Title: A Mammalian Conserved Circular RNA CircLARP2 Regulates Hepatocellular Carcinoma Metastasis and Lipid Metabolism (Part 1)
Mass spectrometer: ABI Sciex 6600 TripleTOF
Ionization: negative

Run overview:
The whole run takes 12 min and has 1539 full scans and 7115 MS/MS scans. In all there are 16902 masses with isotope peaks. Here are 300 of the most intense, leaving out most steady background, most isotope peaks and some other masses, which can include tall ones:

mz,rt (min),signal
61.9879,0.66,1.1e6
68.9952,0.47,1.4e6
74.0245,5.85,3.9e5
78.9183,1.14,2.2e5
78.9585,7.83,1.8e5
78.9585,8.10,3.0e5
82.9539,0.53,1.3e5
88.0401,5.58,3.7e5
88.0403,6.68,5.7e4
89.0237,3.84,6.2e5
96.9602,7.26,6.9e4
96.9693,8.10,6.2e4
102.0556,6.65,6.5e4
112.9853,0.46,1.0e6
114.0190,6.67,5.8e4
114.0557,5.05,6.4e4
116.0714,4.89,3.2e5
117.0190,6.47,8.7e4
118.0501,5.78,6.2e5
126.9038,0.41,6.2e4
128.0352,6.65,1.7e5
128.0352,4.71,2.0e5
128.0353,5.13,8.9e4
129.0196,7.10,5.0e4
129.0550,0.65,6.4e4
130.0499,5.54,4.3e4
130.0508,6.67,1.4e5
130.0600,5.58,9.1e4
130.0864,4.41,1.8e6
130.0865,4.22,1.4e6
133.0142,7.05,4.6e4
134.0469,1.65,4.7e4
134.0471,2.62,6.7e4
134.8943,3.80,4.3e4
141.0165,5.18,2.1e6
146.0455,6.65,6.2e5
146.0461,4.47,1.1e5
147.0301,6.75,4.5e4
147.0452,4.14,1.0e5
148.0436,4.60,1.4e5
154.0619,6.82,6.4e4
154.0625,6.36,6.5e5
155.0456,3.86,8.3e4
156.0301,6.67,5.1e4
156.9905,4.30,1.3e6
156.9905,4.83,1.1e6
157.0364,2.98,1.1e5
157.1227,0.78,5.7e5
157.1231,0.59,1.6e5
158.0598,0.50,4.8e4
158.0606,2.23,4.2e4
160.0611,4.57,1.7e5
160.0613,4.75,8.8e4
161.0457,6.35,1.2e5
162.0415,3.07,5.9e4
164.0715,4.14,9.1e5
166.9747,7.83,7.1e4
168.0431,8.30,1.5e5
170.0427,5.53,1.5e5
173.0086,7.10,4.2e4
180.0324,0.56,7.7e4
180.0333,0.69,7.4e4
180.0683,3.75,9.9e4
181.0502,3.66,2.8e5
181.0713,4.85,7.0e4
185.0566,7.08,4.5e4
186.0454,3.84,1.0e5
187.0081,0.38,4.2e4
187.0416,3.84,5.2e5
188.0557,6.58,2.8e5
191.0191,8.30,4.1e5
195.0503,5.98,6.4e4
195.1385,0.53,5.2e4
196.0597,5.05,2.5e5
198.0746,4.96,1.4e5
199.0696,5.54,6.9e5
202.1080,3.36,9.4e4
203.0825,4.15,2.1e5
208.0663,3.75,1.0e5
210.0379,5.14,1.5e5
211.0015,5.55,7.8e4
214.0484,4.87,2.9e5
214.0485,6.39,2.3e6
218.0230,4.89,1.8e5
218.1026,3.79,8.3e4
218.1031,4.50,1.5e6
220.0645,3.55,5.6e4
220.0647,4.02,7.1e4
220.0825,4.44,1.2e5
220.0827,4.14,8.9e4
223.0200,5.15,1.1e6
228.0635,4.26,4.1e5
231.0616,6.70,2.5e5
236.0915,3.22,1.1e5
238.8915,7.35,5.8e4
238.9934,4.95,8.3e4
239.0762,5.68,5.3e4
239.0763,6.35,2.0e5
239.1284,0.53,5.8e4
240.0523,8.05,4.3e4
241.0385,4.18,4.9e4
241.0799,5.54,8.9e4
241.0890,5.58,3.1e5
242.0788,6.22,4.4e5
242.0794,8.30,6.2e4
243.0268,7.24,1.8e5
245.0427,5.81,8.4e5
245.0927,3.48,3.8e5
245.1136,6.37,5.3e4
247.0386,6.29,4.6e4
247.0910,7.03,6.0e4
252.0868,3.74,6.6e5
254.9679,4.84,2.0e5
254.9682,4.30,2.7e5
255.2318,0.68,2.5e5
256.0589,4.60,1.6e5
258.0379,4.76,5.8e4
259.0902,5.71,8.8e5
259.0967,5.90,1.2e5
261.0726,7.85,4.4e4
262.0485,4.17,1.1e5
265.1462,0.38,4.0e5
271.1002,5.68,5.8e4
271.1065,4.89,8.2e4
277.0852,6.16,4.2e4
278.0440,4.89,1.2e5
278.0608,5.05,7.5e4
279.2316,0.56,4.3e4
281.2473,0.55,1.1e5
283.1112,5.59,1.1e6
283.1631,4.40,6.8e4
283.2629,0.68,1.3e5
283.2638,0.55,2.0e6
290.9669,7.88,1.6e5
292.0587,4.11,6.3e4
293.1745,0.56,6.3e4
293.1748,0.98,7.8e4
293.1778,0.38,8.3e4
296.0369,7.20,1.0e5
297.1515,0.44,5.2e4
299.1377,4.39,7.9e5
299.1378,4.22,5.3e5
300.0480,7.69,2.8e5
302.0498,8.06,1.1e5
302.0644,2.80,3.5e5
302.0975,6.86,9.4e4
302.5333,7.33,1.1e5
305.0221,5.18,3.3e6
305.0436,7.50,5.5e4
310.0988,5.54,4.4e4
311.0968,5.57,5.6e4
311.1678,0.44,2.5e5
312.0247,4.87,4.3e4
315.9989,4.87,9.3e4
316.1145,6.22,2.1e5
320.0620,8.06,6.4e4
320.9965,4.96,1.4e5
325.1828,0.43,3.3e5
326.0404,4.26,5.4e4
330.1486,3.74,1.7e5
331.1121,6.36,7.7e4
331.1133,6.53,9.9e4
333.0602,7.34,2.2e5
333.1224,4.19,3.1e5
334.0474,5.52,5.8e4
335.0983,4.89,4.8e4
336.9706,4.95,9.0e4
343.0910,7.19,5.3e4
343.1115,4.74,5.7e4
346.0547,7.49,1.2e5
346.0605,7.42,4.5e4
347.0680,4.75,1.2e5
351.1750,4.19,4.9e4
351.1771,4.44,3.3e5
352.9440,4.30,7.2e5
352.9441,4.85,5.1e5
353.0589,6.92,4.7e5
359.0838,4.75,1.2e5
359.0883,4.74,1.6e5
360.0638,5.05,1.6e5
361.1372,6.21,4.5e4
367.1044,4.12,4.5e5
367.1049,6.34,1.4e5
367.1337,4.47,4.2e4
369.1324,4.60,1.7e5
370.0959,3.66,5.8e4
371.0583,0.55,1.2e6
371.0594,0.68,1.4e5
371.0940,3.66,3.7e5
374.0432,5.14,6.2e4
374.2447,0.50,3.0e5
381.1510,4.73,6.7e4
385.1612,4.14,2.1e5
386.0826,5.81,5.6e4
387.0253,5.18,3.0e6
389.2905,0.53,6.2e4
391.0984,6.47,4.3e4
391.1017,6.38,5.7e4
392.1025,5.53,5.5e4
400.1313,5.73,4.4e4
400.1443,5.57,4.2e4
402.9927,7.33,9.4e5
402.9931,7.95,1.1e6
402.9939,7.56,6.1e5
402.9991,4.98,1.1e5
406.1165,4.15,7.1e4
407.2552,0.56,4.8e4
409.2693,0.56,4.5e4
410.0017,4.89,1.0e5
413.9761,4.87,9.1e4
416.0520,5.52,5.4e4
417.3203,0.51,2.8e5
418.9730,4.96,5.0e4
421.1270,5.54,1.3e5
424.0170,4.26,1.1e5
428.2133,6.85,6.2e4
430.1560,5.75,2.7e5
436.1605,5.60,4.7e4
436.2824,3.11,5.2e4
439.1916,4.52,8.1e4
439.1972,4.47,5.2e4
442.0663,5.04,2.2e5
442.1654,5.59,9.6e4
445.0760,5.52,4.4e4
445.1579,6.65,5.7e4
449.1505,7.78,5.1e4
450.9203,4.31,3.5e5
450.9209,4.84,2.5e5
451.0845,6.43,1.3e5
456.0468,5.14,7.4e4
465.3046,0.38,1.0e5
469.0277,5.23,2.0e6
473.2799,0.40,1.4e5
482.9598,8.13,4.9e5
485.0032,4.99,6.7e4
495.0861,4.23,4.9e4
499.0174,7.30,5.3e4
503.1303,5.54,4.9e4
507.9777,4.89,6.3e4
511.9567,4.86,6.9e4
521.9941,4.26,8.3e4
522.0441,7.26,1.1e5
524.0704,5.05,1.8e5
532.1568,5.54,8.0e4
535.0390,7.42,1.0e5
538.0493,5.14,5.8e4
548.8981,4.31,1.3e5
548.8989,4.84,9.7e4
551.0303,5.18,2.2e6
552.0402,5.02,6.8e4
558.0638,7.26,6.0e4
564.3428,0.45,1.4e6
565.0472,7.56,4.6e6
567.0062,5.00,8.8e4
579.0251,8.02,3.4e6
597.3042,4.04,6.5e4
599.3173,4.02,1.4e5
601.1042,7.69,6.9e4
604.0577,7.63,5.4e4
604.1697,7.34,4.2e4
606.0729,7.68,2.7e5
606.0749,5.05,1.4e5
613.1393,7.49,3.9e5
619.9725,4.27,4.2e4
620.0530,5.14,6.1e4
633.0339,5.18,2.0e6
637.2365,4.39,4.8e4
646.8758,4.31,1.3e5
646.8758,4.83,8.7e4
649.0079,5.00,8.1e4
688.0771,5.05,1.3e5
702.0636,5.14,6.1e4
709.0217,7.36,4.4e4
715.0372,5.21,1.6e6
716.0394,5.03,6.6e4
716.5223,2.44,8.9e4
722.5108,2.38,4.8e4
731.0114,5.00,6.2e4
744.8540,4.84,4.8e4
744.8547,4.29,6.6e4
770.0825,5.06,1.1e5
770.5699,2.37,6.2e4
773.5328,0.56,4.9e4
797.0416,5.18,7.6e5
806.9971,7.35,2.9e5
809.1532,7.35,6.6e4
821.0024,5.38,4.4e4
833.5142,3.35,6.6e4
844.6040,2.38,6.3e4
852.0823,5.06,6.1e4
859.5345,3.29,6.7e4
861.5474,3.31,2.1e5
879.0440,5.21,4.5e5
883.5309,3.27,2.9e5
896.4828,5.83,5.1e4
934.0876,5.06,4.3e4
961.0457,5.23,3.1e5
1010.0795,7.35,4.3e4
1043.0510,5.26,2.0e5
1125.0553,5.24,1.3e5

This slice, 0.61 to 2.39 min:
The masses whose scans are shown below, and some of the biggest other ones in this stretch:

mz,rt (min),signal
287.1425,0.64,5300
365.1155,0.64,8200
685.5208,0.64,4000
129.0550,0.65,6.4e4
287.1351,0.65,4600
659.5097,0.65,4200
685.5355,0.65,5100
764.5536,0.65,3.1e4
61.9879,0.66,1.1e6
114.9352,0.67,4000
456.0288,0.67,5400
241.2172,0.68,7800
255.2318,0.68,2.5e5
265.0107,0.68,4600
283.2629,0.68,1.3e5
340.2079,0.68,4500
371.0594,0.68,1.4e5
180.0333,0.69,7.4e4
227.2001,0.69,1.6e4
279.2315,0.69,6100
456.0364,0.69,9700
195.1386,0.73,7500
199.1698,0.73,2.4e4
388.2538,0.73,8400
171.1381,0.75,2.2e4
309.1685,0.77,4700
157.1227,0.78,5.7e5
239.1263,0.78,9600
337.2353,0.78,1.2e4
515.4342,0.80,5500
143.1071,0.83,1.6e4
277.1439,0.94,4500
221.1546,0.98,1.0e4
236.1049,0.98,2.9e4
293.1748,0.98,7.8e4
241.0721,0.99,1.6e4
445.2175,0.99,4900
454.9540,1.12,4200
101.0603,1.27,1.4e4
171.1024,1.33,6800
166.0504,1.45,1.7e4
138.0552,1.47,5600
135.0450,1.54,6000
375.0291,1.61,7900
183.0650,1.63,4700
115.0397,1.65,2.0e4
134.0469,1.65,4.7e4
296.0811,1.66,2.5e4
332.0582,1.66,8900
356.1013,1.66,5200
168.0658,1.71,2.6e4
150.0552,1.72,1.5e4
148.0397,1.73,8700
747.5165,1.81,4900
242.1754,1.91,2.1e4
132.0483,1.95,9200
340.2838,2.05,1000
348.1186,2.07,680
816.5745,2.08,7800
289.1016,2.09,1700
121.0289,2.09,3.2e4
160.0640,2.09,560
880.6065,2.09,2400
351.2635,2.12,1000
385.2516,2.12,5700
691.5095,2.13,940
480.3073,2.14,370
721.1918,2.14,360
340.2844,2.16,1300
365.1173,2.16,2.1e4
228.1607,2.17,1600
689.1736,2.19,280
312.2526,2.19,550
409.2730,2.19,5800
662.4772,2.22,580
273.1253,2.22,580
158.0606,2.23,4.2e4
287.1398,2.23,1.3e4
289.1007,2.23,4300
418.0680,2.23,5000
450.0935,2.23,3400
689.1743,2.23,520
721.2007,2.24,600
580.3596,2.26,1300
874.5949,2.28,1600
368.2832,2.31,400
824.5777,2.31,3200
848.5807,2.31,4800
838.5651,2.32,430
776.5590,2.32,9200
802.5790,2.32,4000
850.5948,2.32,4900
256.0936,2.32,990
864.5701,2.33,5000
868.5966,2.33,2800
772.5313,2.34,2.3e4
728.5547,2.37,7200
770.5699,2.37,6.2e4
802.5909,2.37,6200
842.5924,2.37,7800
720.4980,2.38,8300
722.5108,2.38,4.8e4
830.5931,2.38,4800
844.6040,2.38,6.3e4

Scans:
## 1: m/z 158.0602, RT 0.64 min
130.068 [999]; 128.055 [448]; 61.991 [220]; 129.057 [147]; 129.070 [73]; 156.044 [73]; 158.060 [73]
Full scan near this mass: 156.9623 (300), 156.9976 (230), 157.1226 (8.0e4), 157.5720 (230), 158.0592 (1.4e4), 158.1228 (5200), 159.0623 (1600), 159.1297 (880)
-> Ion formula C10H8NO-; adduct and structure open. A better scan would help confirm this.

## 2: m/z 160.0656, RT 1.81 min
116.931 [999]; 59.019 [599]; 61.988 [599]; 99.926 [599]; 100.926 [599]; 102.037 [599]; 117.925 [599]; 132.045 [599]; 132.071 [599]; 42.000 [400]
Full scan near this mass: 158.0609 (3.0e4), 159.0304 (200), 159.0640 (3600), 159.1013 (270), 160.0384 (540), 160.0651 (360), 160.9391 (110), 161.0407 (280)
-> Precursor loses CO to 132.071. The spectrum may be mixed.

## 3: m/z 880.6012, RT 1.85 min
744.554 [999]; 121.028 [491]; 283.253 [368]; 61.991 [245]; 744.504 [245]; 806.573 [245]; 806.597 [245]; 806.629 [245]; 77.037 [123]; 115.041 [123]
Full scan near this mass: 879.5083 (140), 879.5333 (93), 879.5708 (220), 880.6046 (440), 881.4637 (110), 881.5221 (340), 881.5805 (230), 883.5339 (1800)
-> Tentative composition C49H87NO10P-. A better scan would help confirm this.

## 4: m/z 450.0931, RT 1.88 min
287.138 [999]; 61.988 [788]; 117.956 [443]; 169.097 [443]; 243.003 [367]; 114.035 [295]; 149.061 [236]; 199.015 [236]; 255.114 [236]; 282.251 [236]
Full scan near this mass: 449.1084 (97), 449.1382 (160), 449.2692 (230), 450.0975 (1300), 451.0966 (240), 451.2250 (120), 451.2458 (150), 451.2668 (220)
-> Candidate ion formulas, none certain: C15H21N3O11P- 0.10.

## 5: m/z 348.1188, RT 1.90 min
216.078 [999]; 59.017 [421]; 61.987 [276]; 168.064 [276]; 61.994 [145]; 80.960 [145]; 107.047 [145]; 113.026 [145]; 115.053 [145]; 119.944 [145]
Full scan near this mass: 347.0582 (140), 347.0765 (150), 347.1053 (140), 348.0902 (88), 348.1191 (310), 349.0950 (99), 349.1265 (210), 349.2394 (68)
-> Tentative composition C16H18N3O6-. A better scan would help confirm this. (p = 0.82) The spectrum may be mixed.
Peak formulas, by exact mass:
- 216.078: C11H10N3O2-
- 107.047: C2H7N2O3-

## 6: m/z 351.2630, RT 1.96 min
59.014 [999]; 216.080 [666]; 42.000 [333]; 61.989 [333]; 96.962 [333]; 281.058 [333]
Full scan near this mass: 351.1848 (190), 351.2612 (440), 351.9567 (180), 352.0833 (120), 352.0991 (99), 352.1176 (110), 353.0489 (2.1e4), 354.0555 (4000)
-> Ion formula C20H35N2O3-; adduct and structure open. May be an in-source fragment. (p = 0.90).
Peak formulas, by exact mass:
- 59.014: C2H3O2-
- 42.000: CNO-

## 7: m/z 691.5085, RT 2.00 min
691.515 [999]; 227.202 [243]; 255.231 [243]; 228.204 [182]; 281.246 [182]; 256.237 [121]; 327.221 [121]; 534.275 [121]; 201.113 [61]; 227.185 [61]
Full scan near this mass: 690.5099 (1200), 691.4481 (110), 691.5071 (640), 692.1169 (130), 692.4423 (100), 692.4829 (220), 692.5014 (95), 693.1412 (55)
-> Ion formula C37H73NO8P-; adduct and structure open. What was isolated is the M+1 isotope of that ion.

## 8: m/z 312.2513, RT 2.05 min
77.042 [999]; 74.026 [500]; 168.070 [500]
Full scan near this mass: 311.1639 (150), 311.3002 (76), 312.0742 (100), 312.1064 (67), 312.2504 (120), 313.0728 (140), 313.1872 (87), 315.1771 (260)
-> Ion formula C18H34NO3-; adduct and structure open. A better scan would help confirm this. Much of the strong signal is not assigned to this ion. The spectrum may be mixed.

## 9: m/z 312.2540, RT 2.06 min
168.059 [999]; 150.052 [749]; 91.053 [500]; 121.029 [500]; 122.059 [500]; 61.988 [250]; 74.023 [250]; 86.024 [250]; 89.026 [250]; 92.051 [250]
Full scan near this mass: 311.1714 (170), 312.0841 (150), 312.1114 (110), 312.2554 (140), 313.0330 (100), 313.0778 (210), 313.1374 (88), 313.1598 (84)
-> Ion formula C18H34NO3-; adduct and structure open. A better scan would help confirm this. Much of the strong signal is not assigned to this ion. The spectrum may be mixed.

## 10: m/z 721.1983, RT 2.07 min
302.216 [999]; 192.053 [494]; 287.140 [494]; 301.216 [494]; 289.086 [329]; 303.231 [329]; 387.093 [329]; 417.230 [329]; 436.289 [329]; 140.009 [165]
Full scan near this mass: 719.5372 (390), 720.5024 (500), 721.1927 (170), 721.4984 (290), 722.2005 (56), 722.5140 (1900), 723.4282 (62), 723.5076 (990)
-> Tentative composition C30H34BrN12O5-. A better scan would help confirm this. (p = 0.84) The spectrum may be mixed.
Peak formulas, by exact mass:
- 192.053: C7H6N5O2-
Ranked candidates for C30H35BrN12O5 [M-H]-:
- Brostallicin, C=C(Br)C(=O)Nc1cc(C(=O)Nc2cc(C(=O)Nc3cc(C(=O)Nc4cc(C(=O)NCCNC(=N)N)n(C)c4)n(C)c3)n(C)c2)n(C)c1: 0.18
- other: 0.82

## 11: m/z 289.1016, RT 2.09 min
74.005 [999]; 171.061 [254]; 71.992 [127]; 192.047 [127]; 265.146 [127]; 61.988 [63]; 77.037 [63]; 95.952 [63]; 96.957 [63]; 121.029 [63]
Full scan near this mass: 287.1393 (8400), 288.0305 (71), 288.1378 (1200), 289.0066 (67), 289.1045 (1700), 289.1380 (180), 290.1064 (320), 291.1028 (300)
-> Ion formula C15H17N2O2S-; adduct and structure open. A better scan would help confirm this. Much of the strong signal is not assigned to this ion.

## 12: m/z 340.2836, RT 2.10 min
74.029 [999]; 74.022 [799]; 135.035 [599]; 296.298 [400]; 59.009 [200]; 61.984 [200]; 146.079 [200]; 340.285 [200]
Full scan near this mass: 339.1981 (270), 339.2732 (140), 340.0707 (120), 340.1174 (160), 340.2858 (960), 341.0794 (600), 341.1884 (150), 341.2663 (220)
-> Tentative composition C20H38NO3-. Much of the strong signal is not assigned to this ion.

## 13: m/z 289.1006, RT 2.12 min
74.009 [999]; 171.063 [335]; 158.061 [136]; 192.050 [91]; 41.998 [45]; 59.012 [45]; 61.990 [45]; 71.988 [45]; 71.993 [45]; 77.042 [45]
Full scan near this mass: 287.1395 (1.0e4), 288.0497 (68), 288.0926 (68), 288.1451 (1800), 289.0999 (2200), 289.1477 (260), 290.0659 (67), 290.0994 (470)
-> Ion formula C15H17N2O2S-; adduct and structure open. A better scan would help confirm this. Much of the strong signal is not assigned to this ion.

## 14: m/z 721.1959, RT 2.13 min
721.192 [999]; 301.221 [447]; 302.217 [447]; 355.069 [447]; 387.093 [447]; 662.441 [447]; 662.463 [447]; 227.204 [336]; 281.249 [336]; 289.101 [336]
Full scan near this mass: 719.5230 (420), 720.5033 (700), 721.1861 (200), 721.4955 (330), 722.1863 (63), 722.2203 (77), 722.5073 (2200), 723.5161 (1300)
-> Tentative composition C30H34BrN12O5-. (p = 0.86).
Peak formulas, by exact mass:
- 721.192: C30H34BrN12O5- precursor
- 301.221: C10H25N10O-
Ranked candidates for C30H35BrN12O5 [M-H]-:
- Brostallicin, C=C(Br)C(=O)Nc1cc(C(=O)Nc2cc(C(=O)Nc3cc(C(=O)Nc4cc(C(=O)NCCNC(=N)N)n(C)c4)n(C)c3)n(C)c2)n(C)c1: 0.25
- other: 0.75

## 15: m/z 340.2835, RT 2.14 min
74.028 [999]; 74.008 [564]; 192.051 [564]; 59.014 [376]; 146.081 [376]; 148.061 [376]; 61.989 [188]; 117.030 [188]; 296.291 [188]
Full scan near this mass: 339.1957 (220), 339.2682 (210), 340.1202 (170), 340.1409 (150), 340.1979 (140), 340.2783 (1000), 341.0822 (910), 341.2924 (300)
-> Tentative composition C20H38NO3-. A better scan would help confirm this. Much of the strong signal is not assigned to this ion.

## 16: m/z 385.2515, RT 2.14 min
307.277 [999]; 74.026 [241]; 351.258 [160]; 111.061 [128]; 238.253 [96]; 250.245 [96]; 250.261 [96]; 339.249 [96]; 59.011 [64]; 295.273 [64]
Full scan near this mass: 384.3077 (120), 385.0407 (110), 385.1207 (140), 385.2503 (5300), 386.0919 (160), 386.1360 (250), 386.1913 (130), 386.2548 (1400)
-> Ion formula C20H37N2O3S-; adduct and structure open. (p = 0.93). Likely class: Carboxylic acids and derivatives. A better scan would help confirm this.
Peak formulas, by exact mass:
- 339.249: C19H35N2OS-
- 307.277: C19H35N2O-
- 295.273: C18H35N2O-
- 238.253: C16H32N-
- 74.026: C2H4NO2-

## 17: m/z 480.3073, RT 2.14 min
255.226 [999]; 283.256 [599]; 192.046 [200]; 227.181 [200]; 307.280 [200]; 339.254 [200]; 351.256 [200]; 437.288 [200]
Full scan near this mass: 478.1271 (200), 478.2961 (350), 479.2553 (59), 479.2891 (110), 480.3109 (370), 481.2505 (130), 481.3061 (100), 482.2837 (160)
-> A weak lead: LPE 18:0, C23H48NO7P, [M-H]-. A better scan would help confirm this. (p = 0.69) The spectrum may be mixed.
Peak formulas, by exact mass:
- 351.256: C21H35O4-
- 339.254: C20H35O4-
- 227.181: C17H23-

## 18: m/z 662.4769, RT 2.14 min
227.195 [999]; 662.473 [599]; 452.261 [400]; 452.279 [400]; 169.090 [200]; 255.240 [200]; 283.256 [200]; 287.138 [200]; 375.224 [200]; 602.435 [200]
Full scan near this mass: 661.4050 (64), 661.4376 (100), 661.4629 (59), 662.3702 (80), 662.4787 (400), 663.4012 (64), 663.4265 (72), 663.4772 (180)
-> Tentative composition C35H69NO8P-.

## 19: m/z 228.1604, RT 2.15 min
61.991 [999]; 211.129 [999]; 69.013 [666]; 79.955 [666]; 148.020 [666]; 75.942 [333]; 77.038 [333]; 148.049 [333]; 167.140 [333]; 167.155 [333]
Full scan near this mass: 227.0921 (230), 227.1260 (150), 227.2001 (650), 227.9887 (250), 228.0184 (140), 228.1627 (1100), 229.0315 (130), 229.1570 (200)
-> Tentative composition C12H22NO3-. Much of the strong signal is not assigned to this ion.

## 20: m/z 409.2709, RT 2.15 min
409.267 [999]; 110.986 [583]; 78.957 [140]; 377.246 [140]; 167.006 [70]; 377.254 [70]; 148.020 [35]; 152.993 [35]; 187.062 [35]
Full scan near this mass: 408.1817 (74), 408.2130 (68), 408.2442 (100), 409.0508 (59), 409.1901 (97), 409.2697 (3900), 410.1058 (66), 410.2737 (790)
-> Precursor loses CH4O to 377.246. Candidate ion formulas, none certain: C20H42O6P- 0.44.

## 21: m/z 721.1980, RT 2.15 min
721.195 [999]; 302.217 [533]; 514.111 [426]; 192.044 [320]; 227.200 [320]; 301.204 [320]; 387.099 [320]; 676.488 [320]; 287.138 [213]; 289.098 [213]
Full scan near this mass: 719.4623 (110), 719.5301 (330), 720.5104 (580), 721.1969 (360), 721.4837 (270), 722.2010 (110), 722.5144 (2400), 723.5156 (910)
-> Tentative composition C30H34BrN12O5-. A better scan would help confirm this. (p = 0.84) The spectrum may be mixed.
Peak formulas, by exact mass:
- 721.195: C30H34BrN12O5- precursor
- 289.098: C18H13N2O2-
- 227.200: C10H23N6-
Ranked candidates for C30H35BrN12O5 [M-H]-:
- Brostallicin, C=C(Br)C(=O)Nc1cc(C(=O)Nc2cc(C(=O)Nc3cc(C(=O)Nc4cc(C(=O)NCCNC(=N)N)n(C)c4)n(C)c3)n(C)c2)n(C)c1: 0.18
- other: 0.82

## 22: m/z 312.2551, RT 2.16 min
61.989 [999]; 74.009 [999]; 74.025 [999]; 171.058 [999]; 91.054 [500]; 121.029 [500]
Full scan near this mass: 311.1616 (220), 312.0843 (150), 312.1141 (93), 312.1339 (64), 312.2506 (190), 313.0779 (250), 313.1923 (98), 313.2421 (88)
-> Ion formula C18H34NO3-; adduct and structure open. (p = 0.96). Likely class: Carboxylic acids and derivatives.
Peak formulas, by exact mass:
- 121.029: C7H5O2-
- 91.054: C7H7-
- 74.025: C2H4NO2-

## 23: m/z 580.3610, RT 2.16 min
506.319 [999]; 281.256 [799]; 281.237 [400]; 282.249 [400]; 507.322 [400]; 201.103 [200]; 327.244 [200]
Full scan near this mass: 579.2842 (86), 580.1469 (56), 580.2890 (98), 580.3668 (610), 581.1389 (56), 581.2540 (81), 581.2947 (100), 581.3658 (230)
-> Tentative composition C28H55NO9P-. A better scan would help confirm this. Much of the strong signal is not assigned to this ion.

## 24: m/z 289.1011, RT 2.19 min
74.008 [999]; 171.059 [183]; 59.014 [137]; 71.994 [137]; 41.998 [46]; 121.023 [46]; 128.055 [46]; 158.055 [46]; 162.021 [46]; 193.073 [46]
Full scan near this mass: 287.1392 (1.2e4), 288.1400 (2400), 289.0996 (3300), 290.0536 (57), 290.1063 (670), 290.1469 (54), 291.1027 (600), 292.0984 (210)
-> Ion C15H17N2O2S-, likely [M-H]- of C15H18N2O2S; structure open. (p = 0.94).
Peak formulas, by exact mass:
- 171.059: C7H11N2OS-
- 74.008: C2H4NS-
- 59.014: C2H3O2-
- 41.998: CNO-
Ranked candidates for C15H18N2O2S [M-H]-:
- CC1(C)CN2C(=O)C(NC(=O)Cc3ccccc3)C2S1 (in silico): 0.20
- CC1SC2C(NC(=O)Cc3ccccc3)C(=O)N2C1C: 0.03
- other: 0.77

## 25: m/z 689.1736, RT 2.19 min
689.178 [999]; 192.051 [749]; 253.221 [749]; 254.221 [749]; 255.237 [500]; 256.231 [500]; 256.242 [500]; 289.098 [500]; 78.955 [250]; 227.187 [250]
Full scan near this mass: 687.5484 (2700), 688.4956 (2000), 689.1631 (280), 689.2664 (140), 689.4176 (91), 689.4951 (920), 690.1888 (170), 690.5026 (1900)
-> Ion formula C32H34N4NaO8S2-; adduct and structure open. This ion alone may not settle the call.

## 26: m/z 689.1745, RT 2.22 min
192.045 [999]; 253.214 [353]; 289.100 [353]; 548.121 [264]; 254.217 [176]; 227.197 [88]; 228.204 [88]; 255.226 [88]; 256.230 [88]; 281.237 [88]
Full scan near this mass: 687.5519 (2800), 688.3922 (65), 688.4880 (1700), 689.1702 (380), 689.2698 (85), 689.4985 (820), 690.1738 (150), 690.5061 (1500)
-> Ion formula C32H34N4NaO8S2-; adduct and structure open. This ion alone may not settle the call. (p = 0.93)

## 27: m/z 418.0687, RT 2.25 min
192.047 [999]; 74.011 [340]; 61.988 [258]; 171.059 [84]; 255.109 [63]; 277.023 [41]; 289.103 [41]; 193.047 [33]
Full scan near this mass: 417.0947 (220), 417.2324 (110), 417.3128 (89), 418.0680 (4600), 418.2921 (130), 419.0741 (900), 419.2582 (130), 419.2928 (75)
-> Candidate ion formulas, none certain: C16H15F3N3O5S- 0.39.

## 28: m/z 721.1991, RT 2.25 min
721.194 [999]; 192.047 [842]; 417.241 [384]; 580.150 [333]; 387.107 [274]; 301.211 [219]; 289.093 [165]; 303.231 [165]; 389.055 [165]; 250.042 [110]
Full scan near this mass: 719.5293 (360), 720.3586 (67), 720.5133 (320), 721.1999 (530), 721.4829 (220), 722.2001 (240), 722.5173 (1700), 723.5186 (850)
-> Tentative composition C30H34BrN12O5-. A better scan would help confirm this. (p = 0.83) The spectrum may be mixed.
Ranked candidates for C30H35BrN12O5 [M-H]-:
- Brostallicin, C=C(Br)C(=O)Nc1cc(C(=O)Nc2cc(C(=O)Nc3cc(C(=O)Nc4cc(C(=O)NCCNC(=N)N)n(C)c4)n(C)c3)n(C)c2)n(C)c1: 0.18
- other: 0.82

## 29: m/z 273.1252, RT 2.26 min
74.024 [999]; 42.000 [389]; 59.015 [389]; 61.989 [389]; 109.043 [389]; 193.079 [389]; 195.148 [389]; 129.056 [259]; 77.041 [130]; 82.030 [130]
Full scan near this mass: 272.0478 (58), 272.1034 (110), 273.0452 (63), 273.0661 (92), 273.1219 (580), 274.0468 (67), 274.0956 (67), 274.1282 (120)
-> Fragments with one fitting formula: 82.030 C4H4NO-, 77.041 C6H5-, 74.024 C2H4NO2-, 59.015 C2H3O2-. Often a marker: 74.024 (glycinate); isomers are possible. Candidate ion formulas, none certain: C15H17N2O3- 0.43.

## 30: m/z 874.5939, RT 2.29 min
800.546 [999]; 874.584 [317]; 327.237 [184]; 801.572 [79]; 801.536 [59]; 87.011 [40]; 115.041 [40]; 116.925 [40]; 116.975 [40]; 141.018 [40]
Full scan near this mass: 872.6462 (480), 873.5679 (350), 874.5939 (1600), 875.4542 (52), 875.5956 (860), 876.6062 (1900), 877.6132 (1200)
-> Tentative composition C50H85NO9P-.

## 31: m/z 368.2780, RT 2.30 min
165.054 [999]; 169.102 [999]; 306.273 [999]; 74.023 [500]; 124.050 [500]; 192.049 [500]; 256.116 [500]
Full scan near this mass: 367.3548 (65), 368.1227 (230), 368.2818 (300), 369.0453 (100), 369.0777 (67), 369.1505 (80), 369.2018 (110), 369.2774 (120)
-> Tentative composition C21H38NO4-. A better scan would help confirm this. Much of the strong signal is not assigned to this ion.

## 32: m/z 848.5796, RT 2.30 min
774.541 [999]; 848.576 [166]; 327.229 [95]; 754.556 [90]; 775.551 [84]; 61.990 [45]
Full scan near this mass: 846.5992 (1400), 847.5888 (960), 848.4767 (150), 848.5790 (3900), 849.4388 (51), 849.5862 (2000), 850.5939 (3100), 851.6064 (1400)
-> Tentative composition C48H83NO9P-. A better scan would help confirm this. (p = 0.76).
Peak formulas, by exact mass:
- 848.576: C48H83NO9P- precursor
- 774.541: C45H77NO7P-
- 754.556: C46H77NO5P-
- 327.229: C15H36O5P-

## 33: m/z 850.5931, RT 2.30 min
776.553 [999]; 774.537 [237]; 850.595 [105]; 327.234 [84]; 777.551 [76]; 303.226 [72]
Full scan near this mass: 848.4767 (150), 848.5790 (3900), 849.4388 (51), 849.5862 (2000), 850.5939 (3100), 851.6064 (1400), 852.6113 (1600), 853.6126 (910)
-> Ion formula C48H85NO9P-; adduct and structure open.

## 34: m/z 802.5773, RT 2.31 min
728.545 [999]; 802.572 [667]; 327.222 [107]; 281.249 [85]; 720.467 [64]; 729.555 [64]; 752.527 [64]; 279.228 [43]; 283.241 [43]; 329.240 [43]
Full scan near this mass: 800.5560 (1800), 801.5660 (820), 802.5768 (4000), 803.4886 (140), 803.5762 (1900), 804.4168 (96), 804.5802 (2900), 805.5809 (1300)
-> Tentative composition C47H81NO7P-. A better scan would help confirm this.

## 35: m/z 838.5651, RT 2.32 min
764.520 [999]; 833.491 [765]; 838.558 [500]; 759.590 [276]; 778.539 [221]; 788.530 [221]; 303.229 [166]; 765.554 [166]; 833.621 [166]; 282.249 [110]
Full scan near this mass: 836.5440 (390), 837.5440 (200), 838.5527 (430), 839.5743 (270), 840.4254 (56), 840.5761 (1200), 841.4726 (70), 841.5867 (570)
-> Tentative composition C46H81NO10P-. A better scan would help confirm this.

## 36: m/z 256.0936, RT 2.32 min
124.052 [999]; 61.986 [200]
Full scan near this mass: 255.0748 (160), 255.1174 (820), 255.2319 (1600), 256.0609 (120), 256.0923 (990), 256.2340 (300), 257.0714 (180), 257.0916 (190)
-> Tentative composition C10H14N3O5-. (p = 0.82).
Peak formulas, by exact mass:
- 124.052: C5H6N3O-

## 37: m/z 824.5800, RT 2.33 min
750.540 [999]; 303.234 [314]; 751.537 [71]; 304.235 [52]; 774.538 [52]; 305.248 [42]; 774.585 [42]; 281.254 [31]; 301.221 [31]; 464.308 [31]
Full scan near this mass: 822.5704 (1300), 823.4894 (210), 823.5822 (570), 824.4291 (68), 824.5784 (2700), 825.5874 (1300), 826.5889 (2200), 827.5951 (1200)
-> Level 3: C44H80NO7P | [M+CH3COO]- | PC O-36:5 or isomer. Belongs to ether phosphatidylcholine.
Peak formulas, by exact mass:
- 750.540: C43H77NO7P-
- 303.234: C20H31O2-

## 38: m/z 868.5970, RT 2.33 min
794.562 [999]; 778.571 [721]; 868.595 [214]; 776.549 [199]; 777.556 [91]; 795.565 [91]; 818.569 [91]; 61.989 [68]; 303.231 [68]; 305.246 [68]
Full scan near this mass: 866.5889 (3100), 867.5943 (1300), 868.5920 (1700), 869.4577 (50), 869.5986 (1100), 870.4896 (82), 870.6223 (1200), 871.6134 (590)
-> Tentative composition C48H85NO10P-. What was isolated is the M+2 isotope of that ion.

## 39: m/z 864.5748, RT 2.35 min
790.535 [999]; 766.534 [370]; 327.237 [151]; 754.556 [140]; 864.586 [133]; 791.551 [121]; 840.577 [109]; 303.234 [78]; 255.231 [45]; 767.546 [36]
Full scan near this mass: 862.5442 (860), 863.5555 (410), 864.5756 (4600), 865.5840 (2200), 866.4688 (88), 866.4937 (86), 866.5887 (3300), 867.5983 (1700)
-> Likely the lipid PC 38:6 (C46H80NO8P, [M+CH3COO]-). A better scan would help confirm this. (p = 0.78).
Peak formulas, by exact mass:
- 864.586: C48H83NO10P- precursor
- 790.535: C45H77NO8P-
- 766.534: C43H77NO8P-
- 303.234: C20H31O2-

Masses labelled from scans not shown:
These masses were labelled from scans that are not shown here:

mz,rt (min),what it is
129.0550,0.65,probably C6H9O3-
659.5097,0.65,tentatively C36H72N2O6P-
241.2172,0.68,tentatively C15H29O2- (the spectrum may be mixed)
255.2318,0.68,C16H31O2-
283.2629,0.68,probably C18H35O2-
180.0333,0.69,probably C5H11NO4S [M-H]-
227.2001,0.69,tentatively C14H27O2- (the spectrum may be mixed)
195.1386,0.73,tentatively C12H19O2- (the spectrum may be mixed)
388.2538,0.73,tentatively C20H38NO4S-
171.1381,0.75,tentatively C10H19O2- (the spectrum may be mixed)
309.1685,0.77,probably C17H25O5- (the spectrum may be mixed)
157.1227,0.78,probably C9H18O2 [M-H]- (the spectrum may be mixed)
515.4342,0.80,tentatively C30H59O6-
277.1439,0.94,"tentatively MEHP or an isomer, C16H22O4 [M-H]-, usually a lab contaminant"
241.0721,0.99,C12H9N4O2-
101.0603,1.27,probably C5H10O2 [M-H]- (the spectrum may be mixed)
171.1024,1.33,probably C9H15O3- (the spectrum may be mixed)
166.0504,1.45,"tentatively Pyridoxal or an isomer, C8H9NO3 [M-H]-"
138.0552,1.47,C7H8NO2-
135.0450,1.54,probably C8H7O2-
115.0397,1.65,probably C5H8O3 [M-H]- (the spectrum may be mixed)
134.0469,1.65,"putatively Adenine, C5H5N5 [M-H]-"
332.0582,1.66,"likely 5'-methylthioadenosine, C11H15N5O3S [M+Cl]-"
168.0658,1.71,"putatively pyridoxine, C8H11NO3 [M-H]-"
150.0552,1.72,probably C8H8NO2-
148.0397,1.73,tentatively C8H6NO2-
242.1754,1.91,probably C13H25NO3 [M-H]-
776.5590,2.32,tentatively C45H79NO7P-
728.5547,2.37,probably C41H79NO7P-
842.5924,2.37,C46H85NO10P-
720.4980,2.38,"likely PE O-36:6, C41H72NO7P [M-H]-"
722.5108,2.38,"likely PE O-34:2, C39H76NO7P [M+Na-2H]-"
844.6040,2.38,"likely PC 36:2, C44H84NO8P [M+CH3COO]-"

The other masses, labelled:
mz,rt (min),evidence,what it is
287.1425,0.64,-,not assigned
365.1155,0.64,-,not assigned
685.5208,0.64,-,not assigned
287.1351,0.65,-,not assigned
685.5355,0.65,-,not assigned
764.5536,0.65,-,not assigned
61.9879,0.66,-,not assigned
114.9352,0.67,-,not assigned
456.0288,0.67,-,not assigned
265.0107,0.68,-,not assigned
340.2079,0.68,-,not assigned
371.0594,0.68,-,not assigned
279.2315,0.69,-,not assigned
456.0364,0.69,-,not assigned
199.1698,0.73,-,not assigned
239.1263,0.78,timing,probably [M-H+CH3COONa]- of the molecule that gives 157.1227 (C9H18O2)
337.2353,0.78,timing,probably [2M+Na-2H]- of the molecule that gives 157.1227 (C9H18O2)
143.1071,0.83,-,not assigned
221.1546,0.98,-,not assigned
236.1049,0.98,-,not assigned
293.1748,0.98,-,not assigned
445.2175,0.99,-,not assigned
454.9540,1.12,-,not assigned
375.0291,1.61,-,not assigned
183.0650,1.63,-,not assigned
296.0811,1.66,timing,probably [M-H]- of the molecule that gives 332.0582 (likely 5'-methylthioadenosine)
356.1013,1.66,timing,probably [M+CH3COO]- of the molecule that gives 332.0582 (likely 5'-methylthioadenosine)
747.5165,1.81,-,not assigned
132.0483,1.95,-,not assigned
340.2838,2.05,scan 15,tentatively C20H38NO3- (the spectrum may be mixed)
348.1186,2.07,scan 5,tentatively C16H18N3O6- (the spectrum may be mixed)
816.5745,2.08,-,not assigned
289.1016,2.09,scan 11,probably C15H17N2O2S- (the spectrum may be mixed)
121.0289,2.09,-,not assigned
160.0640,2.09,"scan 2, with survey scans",probably an isotope peak of 158.0606
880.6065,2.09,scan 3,tentatively C49H87NO10P-
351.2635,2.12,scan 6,probably C20H35N2O3-
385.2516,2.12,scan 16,probably C20H37N2O3S-
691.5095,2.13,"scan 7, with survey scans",probably an isotope peak of 690.5061
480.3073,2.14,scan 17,"tentatively LPE 18:0, C23H48NO7P [M-H]- (the spectrum may be mixed)"
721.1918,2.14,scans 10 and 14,tentatively C30H34BrN12O5- (the spectrum may be mixed)
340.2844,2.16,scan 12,tentatively C20H38NO3- (the spectrum may be mixed)
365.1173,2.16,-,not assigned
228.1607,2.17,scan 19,tentatively C12H22NO3- (the spectrum may be mixed)
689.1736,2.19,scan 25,probably C32H34N4NaO8S2-
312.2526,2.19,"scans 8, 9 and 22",probably C18H34NO3- (the spectrum may be mixed)
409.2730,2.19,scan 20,not assigned
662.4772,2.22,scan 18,tentatively C35H69NO8P-
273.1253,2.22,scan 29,not assigned
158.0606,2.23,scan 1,probably C10H8NO-
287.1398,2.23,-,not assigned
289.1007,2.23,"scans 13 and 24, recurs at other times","probably C15H18N2O2S [M-H]- (perhaps background, or a peak's tail)"
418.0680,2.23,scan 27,not assigned
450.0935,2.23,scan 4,not assigned
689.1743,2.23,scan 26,probably C32H34N4NaO8S2-
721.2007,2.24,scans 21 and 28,tentatively C30H34BrN12O5- (the spectrum may be mixed)
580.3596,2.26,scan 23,tentatively C28H55NO9P- (the spectrum may be mixed)
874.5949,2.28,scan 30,tentatively C50H85NO9P-
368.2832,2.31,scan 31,tentatively C21H38NO4- (the spectrum may be mixed)
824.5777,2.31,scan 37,"tentatively PC O-36:5 or an isomer, C44H80NO7P [M+CH3COO]-"
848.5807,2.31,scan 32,tentatively C48H83NO9P-
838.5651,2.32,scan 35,tentatively C46H81NO10P-
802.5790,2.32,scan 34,tentatively C47H81NO7P-
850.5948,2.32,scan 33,probably C48H85NO9P-
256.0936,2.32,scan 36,tentatively C10H14N3O5-
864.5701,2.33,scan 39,"likely PC 38:6, C46H80NO8P [M+CH3COO]-"
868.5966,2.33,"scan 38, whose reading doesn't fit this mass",not assigned
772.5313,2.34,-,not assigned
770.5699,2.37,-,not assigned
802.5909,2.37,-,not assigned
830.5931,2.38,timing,probably [M+HCOO]- of the molecule that gives 844.6040 (likely PC 36:2)

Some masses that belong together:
- At 0.78 min, 3 masses probably come from one molecule, C9H18O2: 157.1227 [M-H]-, 239.1263 [M-H+CH3COONa]- and 337.2353 [2M+Na-2H]-.
- At 1.66 min, 3 masses probably come from one molecule, likely 5'-methylthioadenosine (C11H15N5O3S): 332.0582 [M+Cl]-, 296.0811 [M-H]- and 356.1013 [M+CH3COO]-.
- At 2.38 min, 2 masses probably come from one molecule, likely PC 36:2 (C44H84NO8P): 844.6040 [M+CH3COO]- and 830.5931 [M+HCOO]-.